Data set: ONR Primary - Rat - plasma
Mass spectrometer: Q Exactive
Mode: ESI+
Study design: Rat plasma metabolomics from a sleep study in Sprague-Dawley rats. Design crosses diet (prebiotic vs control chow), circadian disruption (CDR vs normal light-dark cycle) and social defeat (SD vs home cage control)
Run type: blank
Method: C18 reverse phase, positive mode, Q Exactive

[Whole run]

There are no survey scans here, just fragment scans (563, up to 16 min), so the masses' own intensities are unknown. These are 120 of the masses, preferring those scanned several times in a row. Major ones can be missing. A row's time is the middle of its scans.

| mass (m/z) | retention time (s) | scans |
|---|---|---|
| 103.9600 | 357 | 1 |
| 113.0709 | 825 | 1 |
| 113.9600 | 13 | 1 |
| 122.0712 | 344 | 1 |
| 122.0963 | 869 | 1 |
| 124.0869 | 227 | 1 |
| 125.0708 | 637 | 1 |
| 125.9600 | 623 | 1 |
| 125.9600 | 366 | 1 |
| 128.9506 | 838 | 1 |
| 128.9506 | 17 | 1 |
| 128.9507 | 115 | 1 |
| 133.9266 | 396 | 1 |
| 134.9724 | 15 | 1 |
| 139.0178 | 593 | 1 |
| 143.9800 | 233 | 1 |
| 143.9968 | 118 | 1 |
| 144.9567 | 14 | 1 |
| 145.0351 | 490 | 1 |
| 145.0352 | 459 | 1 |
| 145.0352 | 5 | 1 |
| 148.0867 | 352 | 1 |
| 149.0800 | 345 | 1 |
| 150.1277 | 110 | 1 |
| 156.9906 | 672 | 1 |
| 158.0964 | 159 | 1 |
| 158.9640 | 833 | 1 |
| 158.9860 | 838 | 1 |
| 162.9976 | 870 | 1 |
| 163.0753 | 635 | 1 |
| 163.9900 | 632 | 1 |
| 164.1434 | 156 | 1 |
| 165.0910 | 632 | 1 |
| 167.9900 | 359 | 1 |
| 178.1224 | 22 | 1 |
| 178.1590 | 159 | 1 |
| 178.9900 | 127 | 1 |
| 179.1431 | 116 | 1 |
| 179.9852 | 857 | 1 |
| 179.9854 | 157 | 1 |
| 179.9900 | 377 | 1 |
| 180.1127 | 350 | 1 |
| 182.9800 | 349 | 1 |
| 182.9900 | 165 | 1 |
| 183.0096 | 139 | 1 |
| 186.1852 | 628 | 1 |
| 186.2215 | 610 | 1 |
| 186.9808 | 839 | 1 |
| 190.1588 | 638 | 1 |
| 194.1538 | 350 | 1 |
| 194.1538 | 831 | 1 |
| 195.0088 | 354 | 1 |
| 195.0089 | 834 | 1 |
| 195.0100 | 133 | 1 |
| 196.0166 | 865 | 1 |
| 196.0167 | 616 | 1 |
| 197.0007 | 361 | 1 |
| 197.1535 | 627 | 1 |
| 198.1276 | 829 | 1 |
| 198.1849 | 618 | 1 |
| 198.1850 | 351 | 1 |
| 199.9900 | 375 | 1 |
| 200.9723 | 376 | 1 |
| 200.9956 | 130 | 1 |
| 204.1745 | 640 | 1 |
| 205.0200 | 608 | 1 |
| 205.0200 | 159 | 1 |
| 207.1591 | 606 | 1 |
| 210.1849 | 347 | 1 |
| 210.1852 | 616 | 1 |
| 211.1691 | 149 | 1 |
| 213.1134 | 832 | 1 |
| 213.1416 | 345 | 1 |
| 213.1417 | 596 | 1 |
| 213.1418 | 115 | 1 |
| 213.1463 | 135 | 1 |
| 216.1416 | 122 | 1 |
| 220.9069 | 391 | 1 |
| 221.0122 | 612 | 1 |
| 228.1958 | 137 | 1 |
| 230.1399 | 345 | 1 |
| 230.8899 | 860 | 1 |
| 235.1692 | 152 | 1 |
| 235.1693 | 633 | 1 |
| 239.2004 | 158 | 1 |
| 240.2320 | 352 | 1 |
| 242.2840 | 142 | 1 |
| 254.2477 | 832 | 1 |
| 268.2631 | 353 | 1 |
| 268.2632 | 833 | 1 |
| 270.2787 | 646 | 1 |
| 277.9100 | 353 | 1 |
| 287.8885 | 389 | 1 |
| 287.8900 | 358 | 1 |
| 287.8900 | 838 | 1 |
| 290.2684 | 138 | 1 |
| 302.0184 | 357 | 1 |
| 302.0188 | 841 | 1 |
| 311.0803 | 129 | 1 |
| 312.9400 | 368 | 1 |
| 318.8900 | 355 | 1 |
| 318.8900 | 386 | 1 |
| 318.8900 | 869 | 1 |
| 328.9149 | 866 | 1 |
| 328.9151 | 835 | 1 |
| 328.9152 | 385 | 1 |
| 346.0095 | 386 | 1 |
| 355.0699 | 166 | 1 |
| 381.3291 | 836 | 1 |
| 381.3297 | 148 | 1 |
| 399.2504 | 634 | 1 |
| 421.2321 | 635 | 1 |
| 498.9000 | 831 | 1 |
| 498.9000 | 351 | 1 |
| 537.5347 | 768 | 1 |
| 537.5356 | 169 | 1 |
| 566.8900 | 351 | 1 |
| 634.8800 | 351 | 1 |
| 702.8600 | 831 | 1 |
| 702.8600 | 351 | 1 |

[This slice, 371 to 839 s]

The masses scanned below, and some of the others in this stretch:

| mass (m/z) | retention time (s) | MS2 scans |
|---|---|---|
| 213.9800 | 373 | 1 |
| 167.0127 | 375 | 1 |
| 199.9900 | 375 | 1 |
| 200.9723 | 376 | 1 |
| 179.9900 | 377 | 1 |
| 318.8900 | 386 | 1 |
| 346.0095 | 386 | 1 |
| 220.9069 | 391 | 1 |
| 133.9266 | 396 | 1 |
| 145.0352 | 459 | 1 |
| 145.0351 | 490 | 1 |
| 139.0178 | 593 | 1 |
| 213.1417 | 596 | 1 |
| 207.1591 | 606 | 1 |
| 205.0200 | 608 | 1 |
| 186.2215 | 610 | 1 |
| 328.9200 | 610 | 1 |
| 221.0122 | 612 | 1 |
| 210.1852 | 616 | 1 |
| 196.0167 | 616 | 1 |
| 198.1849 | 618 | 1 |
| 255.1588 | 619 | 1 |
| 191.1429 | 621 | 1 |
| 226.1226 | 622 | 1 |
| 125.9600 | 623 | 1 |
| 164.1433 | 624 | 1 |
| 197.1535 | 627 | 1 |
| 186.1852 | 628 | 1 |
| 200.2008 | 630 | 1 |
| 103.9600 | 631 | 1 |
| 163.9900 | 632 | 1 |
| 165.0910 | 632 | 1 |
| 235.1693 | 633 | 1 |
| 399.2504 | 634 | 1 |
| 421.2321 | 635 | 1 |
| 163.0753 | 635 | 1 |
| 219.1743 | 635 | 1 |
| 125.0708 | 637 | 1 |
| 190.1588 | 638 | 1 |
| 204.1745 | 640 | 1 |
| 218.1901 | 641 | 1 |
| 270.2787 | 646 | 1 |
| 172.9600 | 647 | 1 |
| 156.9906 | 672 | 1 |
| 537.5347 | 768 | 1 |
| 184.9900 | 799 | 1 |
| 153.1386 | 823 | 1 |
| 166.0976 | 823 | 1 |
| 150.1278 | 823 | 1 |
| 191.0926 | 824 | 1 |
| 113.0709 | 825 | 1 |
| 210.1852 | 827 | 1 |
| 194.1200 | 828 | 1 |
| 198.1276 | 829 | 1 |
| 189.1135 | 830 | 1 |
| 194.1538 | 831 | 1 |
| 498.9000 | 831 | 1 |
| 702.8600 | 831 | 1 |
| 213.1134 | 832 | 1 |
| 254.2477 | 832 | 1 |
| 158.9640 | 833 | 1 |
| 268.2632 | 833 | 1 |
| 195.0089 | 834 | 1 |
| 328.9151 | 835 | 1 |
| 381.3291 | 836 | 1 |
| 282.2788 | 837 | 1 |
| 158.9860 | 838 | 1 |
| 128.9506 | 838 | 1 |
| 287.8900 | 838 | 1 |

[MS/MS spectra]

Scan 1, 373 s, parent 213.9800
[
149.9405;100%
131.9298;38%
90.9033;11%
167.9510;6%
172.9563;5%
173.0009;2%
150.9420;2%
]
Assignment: Reads as inorganic or metal-containing ion. Estimated probability 0.80.

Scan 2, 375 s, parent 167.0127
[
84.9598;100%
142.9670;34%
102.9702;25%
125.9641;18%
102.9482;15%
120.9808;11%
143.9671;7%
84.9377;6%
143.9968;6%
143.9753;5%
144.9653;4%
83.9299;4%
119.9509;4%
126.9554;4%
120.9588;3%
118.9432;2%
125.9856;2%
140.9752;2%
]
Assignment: Reads as inorganic or metal-containing ion. Estimated probability 0.80.

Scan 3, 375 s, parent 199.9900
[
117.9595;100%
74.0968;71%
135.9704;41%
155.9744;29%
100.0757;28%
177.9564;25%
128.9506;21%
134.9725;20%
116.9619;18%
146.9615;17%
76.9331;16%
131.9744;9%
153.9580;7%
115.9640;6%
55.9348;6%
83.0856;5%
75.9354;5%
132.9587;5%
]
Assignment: Reads as inorganic or metal-containing ion. Estimated probability 0.80.

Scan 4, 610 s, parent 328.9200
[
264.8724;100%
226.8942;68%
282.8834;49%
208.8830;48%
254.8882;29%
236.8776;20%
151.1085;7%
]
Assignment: Reads as inorganic or metal-containing ion. Estimated probability 0.80.

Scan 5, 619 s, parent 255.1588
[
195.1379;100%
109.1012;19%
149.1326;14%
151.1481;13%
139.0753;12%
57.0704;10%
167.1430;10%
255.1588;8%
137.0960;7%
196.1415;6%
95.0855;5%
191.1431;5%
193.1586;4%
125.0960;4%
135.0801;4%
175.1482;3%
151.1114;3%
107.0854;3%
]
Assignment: The ion is C14H23O4+. Estimated probability 0.99.
Assigned peaks:
  57.0704 C4H9+
  95.0855 C7H11+
  109.1012 C8H13+
  125.0960 C8H13O+
  137.0960 C9H13O+
  139.0753 C8H11O2+
  149.1326 C11H17+
  151.1481 C11H19+
  167.1430 C11H19O+ (C3H4O3 lost)
  191.1431 C13H19O+ (CH2O2 + H2O lost)
  193.1586 C13H21O+ (CH2O3 lost)
  195.1379 C12H19O2+ (C2H4O2 lost)
  255.1588 precursor

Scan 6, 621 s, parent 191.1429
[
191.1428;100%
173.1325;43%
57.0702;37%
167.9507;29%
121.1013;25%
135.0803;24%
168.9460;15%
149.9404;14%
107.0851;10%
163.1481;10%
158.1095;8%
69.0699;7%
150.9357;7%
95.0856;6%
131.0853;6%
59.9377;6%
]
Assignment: C13H19O+; most likely C13H18O as [M+H]+. No structure assigned. Estimated probability 0.85.
Assigned peaks:
  57.0702 C4H9+
  69.0699 C5H9+
  95.0856 C7H11+ (C6H8O lost)
  107.0851 C8H11+ (C5H8O lost)
  121.1013 C9H13+ (C4H6O lost)
  131.0853 C10H11+ (C3H8O lost)
  135.0803 C9H11O+ (C4H8 lost)
  158.1095 C12H14+•
  163.1481 C12H19+ (CO lost)
  173.1325 C13H17+ (H2O lost)
  191.1428 precursor

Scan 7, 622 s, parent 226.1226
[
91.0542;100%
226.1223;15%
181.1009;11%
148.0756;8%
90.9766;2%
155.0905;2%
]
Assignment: The ion is C15H16NO+. Estimated probability 1.00.
Assigned peaks:
  91.0542 C7H7+
  148.0756 C9H10NO+ (C6H6 lost)
  181.1009 C14H13+ (CH3NO lost)
  226.1223 precursor

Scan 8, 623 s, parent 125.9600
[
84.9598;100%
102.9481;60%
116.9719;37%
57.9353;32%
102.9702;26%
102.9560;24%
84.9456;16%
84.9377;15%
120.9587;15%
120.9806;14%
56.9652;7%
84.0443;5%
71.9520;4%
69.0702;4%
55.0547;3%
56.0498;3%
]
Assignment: Reads as inorganic or metal-containing ion. Estimated probability 0.80.

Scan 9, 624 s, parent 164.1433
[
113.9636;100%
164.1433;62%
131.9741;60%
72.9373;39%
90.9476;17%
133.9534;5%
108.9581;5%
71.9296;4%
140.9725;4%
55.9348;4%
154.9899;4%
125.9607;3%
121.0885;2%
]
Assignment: Reads as inorganic or metal-containing ion. Estimated probability 0.80.

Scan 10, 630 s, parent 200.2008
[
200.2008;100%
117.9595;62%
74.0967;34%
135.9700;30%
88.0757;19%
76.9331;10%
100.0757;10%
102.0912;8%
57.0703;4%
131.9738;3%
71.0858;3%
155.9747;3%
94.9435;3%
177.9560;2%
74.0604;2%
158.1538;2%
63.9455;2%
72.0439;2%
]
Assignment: C12H26NO+; most likely C12H25NO as [M+H]+. No structure assigned.

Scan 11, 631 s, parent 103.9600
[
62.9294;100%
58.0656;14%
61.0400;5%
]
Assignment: Reads as inorganic or metal-containing ion. A better scan would help confirm this. Estimated probability 0.78.

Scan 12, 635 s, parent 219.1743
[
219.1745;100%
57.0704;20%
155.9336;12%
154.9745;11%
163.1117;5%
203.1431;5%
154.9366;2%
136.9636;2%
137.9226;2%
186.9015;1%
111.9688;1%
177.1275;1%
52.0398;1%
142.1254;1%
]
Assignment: C15H23O+; most likely C15H22O as [M+H]+. No structure assigned. Estimated probability 0.85.
Assigned peaks:
  57.0704 C4H9+
  163.1117 C11H15O+ (C4H8 lost)
  177.1275 C12H17O+ (C3H6 lost)
  203.1431 C14H19O+ (CH4 lost)
  219.1745 precursor
Candidates for C15H22O [M+H]+, with the chance of each:
  3,5-Di-tert-butylbenzaldehyde, CC(C)(C)c1cc(C=O)cc(C(C)(C)C)c1 22%
  C=C1C=C(C(C)(C)C)C(=O)C(C(C)(C)C)=C1 10%
  not listed 68%

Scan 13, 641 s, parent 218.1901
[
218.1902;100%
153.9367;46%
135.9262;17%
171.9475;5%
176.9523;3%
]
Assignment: Reads as inorganic or metal-containing ion. Estimated probability 0.80.

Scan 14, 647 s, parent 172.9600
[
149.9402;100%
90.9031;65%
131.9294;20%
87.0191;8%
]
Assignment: Reads as inorganic or metal-containing ion. Estimated probability 0.80.

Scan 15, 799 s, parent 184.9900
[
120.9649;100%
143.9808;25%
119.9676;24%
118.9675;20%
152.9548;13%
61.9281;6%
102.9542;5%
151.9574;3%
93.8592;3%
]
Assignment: Reads as inorganic or metal-containing ion. Estimated probability 0.80.

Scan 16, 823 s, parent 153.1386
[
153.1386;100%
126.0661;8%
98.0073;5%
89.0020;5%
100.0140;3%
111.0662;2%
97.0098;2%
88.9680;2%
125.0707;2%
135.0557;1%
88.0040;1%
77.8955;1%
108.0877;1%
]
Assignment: Not annotated.

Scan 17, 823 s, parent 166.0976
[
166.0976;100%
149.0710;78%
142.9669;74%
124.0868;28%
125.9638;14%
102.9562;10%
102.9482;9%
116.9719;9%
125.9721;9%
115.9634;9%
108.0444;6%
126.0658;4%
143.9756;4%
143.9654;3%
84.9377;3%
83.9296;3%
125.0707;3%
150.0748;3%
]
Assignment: The ion is C8H12N3O+.

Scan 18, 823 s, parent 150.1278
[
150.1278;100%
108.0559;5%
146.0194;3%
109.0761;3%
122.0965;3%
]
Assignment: The ion is C10H16N+.

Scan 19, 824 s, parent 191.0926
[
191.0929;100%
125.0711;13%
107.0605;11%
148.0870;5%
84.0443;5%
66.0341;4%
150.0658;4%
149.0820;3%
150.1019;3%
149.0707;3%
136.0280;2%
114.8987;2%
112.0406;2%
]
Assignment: C9H11N4O+; most likely C9H10N4O as [M+H]+. No structure assigned. Estimated probability 0.84.
Assigned peaks:
  66.0341 C4H4N+
  84.0443 C4H6NO+
  107.0605 C6H7N2+ (C3H4N2O lost)
  125.0711 C6H9N2O+ (C3H2N2 lost)
  148.0870 C8H10N3+ (HNCO lost)
  149.0707 C8H9N2O+ (CH2N2 lost)
  149.0820 C7H9N4+ (C2H2O lost)
  150.0658 C7H8N3O+ (C2H3N lost)
  191.0929 precursor

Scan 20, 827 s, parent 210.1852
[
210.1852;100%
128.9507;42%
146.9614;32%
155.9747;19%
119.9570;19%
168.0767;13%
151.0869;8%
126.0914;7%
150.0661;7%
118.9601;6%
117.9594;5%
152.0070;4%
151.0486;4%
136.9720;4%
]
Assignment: Tentative composition C13H24NO+.

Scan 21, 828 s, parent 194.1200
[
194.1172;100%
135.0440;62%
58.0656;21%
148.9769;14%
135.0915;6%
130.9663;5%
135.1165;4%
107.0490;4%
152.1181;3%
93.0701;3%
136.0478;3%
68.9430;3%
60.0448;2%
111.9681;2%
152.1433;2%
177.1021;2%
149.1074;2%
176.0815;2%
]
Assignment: No confident match or formula.

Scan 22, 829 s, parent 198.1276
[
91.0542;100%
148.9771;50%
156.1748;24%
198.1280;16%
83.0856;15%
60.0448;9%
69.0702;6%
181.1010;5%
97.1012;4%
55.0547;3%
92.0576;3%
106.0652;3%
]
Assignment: The ion is C14H16N+. Estimated probability 1.00.
Assigned peaks:
  69.0702 C5H9+
  83.0856 C6H11+
  91.0542 C7H7+
  181.1010 C14H13+ (NH3 lost)
  198.1280 precursor

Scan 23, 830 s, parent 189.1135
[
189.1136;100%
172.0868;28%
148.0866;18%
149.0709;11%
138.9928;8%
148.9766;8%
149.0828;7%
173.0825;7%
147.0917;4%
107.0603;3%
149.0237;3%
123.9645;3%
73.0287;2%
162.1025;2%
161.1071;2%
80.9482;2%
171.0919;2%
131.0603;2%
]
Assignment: The ion is C10H13N4+. Estimated probability 1.00.
Assigned peaks:
  107.0603 C6H7N2+ (C4H6N2 lost)
  131.0603 C8H7N2+ (C2H6N2 lost)
  147.0917 C9H11N2+ (CH2N2 lost)
  148.0866 C8H10N3+ (C2H3N lost)
  149.0828 C7H9N4+ (C3H4 lost)
  162.1025 C9H12N3+ (HCN lost)
  172.0868 C10H10N3+ (NH3 lost)
  173.0825 C9H9N4+ (CH4 lost)
  189.1136 precursor

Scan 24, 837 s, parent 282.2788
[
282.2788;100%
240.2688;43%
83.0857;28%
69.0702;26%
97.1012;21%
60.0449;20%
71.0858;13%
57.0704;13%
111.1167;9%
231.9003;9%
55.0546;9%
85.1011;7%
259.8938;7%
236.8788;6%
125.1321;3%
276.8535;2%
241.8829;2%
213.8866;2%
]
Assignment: The ion is C18H36NO+. Estimated probability 1.00.
Assigned peaks:
  55.0546 C4H7+
  57.0704 C4H9+
  60.0449 C2H6NO+
  69.0702 C5H9+
  71.0858 C5H11+
  83.0857 C6H11+
  85.1011 C6H13+
  97.1012 C7H13+
  111.1167 C8H15+
  125.1321 C9H17+
  240.2688 C16H34N+ (C2H2O lost)
  282.2788 precursor
Candidates, with the chance of each:
  CCCCCCC=CCCCCCCCCNC(C)=O as [M+H]+ (in silico) 9%
  N-[(2S,3R)-3-hydroxyhexadecan-2-yl]acetamide, CCCCCCCCCCCCCC(O)C(C)NC(C)=O as [M+H-H2O]+ 3%
  not listed 88%

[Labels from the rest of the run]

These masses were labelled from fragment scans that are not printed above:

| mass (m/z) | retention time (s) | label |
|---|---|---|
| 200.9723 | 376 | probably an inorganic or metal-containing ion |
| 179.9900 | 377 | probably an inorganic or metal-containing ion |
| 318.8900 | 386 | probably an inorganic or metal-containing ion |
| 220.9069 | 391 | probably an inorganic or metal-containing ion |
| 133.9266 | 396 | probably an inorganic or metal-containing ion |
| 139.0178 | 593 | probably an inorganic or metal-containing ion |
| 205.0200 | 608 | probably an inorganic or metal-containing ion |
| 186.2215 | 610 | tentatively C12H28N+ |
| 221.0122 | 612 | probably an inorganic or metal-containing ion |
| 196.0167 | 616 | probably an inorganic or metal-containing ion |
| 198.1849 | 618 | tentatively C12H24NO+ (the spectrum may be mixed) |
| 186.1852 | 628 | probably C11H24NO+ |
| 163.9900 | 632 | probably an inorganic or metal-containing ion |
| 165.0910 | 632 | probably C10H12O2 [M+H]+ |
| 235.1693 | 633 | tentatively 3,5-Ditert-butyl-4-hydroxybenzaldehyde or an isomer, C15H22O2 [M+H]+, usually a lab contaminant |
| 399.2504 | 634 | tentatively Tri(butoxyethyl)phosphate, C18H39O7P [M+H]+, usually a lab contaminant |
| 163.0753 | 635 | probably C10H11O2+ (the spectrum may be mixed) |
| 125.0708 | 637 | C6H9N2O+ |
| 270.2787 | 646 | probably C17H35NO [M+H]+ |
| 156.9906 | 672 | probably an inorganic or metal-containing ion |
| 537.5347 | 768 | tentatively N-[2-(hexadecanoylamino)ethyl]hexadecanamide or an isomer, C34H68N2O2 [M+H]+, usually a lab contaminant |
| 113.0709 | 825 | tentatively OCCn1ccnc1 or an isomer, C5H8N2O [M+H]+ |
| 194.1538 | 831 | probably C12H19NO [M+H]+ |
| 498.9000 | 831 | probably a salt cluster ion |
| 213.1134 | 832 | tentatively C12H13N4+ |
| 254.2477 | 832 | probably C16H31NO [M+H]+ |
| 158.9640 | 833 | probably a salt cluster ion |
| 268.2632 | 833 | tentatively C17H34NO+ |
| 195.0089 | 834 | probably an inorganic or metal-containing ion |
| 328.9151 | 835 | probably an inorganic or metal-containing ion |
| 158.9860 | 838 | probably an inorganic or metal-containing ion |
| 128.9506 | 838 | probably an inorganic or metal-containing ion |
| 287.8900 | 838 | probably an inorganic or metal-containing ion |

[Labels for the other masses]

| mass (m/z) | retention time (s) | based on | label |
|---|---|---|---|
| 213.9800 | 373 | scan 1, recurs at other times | probably an inorganic or metal-containing ion (perhaps background, or a peak's tail) |
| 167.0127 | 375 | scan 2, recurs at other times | probably an inorganic or metal-containing ion (perhaps background, or a peak's tail) |
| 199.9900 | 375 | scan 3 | probably an inorganic or metal-containing ion |
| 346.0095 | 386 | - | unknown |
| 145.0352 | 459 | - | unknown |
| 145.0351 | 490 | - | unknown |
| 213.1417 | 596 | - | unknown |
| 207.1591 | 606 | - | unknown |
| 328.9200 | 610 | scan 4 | probably an inorganic or metal-containing ion |
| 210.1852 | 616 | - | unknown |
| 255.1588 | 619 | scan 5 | C14H23O4+ |
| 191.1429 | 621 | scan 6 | probably C13H18O [M+H]+ |
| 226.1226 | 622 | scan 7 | C15H16NO+ |
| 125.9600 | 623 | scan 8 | probably an inorganic or metal-containing ion |
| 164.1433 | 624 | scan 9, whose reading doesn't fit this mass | unknown |
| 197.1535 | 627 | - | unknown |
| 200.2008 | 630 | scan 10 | probably C12H25NO [M+H]+ |
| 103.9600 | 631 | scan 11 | probably an inorganic or metal-containing ion |
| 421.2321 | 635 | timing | probably [M+Na]+ of the molecule that gives 399.2504 (tentatively Tri(butoxyethyl)phosphate), usually a lab contaminant |
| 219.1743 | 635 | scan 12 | probably C15H22O [M+H]+ |
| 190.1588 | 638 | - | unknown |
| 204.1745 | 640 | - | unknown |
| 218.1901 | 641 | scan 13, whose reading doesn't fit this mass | unknown |
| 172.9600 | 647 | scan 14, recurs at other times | probably an inorganic or metal-containing ion (perhaps background, or a peak's tail) |
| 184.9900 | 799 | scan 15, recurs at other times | probably an inorganic or metal-containing ion (perhaps background, or a peak's tail) |
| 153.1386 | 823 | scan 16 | unknown |
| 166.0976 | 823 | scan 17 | probably C8H12N3O+ |
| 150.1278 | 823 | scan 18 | probably C10H16N+ |
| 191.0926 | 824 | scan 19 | probably C9H10N4O [M+H]+ |
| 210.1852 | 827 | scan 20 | tentatively C13H24NO+ |
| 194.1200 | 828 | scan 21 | unknown |
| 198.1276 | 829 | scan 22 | C14H16N+ |
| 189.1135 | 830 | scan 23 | C10H13N4+ |
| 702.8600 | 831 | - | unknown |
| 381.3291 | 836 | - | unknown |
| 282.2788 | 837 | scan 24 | C18H36NO+ |

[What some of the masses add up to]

- At 634 s, 2 masses probably come from one molecule, tentatively Tri(butoxyethyl)phosphate (C18H39O7P), usually a lab contaminant: 399.2504 [M+H]+ and 421.2321 [M+Na]+.